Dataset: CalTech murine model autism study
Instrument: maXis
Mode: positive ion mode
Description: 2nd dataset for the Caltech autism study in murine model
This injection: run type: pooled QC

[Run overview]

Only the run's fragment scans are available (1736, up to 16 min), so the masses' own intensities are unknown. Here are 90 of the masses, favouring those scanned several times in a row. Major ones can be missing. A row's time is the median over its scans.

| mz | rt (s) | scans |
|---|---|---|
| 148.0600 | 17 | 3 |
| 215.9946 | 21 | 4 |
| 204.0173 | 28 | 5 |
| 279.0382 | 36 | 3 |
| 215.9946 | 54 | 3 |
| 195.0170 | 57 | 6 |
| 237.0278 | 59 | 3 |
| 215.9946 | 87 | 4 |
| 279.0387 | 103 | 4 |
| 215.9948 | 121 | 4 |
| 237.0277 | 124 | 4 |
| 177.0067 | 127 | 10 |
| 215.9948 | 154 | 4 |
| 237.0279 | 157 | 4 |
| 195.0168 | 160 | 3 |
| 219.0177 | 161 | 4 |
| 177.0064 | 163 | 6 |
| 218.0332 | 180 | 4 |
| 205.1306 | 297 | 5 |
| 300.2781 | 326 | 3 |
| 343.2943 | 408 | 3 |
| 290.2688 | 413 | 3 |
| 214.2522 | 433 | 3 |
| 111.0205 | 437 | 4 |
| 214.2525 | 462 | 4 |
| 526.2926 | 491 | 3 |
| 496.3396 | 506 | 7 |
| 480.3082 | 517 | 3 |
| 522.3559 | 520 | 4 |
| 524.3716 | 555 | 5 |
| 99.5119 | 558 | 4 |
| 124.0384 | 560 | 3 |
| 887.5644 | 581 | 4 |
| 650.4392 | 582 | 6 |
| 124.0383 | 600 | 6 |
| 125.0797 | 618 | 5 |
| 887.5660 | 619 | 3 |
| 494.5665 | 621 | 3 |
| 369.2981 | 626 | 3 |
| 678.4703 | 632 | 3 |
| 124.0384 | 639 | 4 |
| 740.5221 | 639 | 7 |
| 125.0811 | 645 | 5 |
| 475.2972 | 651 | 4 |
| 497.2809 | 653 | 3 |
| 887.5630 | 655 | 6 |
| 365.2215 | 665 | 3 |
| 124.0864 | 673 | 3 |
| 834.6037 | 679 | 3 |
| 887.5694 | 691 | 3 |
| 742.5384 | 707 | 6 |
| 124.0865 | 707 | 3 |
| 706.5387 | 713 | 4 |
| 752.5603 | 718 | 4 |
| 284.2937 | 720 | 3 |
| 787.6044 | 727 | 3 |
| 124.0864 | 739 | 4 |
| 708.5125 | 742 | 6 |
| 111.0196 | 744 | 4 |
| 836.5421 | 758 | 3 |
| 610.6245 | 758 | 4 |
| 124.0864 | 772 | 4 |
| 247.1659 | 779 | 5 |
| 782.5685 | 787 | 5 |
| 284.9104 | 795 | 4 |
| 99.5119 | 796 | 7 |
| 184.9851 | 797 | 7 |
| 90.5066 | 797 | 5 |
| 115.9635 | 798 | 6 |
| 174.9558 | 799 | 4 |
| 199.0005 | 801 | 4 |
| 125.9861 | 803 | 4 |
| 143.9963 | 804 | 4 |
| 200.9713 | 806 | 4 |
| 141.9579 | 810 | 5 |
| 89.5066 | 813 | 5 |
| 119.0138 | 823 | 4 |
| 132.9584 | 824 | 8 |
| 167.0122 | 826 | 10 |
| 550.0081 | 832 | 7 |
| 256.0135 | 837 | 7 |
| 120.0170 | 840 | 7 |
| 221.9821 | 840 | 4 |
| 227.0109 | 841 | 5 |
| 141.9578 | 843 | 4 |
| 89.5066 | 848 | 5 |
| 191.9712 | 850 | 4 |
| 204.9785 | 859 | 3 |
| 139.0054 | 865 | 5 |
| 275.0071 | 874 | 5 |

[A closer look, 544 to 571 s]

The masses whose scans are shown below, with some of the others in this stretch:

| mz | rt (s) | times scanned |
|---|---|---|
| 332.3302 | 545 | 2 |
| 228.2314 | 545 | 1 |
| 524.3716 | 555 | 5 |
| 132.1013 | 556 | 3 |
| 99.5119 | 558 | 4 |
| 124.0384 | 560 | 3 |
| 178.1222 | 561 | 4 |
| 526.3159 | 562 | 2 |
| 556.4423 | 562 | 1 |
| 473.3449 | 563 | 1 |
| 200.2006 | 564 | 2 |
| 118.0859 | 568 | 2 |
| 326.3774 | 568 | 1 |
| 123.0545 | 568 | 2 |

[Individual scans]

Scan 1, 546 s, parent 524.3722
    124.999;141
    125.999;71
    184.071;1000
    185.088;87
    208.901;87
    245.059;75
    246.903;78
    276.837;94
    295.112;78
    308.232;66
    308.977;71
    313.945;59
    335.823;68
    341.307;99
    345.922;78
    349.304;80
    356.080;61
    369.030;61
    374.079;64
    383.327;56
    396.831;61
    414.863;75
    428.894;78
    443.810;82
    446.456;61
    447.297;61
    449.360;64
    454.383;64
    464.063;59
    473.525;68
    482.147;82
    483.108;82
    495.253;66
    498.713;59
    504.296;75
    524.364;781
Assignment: No confident formula. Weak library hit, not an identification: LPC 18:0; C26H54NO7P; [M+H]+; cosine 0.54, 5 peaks.

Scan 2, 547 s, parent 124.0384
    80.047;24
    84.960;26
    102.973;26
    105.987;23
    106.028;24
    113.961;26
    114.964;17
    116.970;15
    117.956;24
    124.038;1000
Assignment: Ion formula C6H6NO2+; adduct and structure open. A better scan would help confirm this.

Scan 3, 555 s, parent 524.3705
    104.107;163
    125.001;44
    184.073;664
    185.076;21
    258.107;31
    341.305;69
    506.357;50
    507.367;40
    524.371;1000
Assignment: LPC 18:0, C26H54NO7P, [M+H]+; lysophosphatidylcholine by its class-specific fragments.
Assigned peaks:
- m/z 524.371 precursor
- m/z 506.357 C26H53NO6P+ (loss of H2O)
- m/z 341.305 C21H41O3+ (loss of C5H14NO4P)
- m/z 184.073 C5H15NO4P+
- m/z 125.001 C2H6O4P+
- m/z 104.107 C5H14NO+

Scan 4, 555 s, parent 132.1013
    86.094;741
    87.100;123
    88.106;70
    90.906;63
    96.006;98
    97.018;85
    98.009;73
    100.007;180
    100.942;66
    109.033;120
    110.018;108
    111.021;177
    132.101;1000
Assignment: Ion formula C6H14NO2+; adduct and structure open.

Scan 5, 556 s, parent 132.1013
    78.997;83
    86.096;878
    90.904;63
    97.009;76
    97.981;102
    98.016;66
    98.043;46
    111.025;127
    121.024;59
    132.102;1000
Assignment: [M+H]+ of C6H13NO2; a weak lead is Leucine, CC(C)CC(N)C(=O)O or something close to it. Likely class: Carboxylic acids and derivatives. A better scan would help confirm this.
Assigned peaks:
- m/z 132.102 precursor
- m/z 86.096 C5H12N+ (loss of CH2O2)

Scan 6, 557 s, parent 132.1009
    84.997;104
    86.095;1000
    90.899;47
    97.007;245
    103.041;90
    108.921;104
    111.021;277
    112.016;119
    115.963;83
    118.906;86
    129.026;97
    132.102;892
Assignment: [M+H]+ of C6H13NO2; a weak lead is Leucine, CC(C)CC(N)C(=O)O or something close to it. Likely class: Carboxylic acids and derivatives.
Assigned peaks:
- m/z 132.102 precursor
- m/z 86.095 C5H12N+ (loss of CH2O2)

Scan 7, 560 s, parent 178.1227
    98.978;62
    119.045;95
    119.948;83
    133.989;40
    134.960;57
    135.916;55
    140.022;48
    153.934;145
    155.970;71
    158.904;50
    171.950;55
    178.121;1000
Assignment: Ion formula C11H16NO+; adduct and structure open. A better scan would help confirm this.

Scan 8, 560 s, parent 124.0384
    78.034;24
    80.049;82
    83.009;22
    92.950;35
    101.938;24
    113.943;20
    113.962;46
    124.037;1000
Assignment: Neutral losses: CO2 to 80.049. No confident formula. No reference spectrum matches.

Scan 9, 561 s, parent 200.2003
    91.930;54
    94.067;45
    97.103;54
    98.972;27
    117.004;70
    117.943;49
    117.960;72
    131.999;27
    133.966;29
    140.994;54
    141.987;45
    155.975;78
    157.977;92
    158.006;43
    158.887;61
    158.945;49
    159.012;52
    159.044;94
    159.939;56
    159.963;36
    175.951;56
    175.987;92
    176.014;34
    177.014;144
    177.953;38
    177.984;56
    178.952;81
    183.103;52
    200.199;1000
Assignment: Tentative composition C12H26NO+.

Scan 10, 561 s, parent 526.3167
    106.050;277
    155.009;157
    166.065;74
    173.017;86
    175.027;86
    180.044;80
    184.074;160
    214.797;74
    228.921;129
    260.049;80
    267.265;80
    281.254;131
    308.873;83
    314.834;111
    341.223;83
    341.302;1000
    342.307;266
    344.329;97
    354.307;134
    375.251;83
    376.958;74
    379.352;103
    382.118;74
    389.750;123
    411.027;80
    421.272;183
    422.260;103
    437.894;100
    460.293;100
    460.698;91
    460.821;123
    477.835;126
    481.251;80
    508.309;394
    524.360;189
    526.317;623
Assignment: Likely the lipid LPS 18:0 (C24H48NO9P, [M+H]+).

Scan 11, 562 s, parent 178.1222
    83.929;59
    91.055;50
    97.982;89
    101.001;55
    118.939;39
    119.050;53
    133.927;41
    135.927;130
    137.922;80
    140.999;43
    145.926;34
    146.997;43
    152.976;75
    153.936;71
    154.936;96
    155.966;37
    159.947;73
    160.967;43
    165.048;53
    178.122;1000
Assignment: Tentative composition C11H16NO+.

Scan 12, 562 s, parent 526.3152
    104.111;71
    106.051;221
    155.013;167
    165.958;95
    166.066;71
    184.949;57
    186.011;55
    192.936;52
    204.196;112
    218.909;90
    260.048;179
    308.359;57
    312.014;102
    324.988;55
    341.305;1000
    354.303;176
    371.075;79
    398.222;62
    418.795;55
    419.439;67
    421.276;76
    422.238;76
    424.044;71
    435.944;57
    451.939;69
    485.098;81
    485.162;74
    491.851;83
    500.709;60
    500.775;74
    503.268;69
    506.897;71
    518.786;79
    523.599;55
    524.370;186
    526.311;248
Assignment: Likely the lipid LPS 18:0 (C24H48NO9P, [M+H]+).
Assigned peaks:
- m/z 526.311 precursor
- m/z 341.305 C21H41O3+ (loss of C3H8NO6P)
- m/z 204.196 C11H26NO2+
- m/z 184.949 C2H2O8P+
- m/z 166.066 C12H8N+

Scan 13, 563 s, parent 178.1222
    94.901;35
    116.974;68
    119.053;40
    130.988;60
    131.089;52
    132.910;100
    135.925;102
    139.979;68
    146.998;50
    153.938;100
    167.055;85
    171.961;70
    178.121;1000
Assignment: Tentative composition C11H16NO+. A better scan would help confirm this.

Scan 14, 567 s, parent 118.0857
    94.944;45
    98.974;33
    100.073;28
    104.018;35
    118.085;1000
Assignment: Ion formula C5H12NO2+; adduct and structure open.

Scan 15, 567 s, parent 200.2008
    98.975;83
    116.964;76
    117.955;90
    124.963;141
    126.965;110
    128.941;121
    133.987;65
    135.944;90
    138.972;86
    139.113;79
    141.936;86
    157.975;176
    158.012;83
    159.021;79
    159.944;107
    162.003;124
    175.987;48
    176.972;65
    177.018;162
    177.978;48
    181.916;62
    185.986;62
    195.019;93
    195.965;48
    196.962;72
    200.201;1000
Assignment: Tentative composition C12H26NO+.

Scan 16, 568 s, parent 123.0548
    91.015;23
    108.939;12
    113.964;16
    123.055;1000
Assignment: Tentative composition C6H7N2O+.

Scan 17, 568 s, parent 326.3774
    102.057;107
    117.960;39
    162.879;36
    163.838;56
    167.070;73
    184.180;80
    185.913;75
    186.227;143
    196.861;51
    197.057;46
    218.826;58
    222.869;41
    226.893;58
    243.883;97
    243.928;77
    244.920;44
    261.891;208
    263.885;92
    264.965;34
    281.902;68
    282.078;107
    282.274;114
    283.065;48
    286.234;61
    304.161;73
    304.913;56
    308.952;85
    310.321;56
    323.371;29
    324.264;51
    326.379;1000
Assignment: Tentative composition C22H48N+. A better scan would help confirm this.

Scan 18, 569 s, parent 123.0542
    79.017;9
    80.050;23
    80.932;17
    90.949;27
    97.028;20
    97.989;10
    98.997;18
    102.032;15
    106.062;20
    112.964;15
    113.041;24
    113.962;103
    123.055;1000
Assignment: Tentative composition C6H7N2O+. A better scan would help confirm this.

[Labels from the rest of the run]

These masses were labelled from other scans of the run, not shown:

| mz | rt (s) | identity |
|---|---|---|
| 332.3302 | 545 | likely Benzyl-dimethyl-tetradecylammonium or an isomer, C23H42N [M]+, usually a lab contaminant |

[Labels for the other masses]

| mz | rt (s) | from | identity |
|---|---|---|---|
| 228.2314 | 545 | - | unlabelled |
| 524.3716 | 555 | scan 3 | LPC 18:0, C26H54NO7P [M+H]+ |
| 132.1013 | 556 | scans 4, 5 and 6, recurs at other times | tentatively Leucine or an isomer, C6H13NO2 [M+H]+ (perhaps background, or a peak's tail) |
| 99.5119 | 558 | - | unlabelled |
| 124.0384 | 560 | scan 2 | probably C6H6NO2+ |
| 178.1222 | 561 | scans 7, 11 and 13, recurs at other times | probably C11H16NO+ (perhaps background, or a peak's tail) |
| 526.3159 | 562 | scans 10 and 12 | likely LPS 18:0, C24H48NO9P [M+H]+ |
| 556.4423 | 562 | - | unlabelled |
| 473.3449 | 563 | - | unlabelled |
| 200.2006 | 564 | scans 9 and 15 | tentatively C12H26NO+ |
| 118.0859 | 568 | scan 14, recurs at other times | probably C5H12NO2+ (perhaps background, or a peak's tail) |
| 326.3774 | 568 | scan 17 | tentatively C22H48N+ |
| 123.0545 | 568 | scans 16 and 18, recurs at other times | tentatively C6H7N2O+ (perhaps background, or a peak's tail) |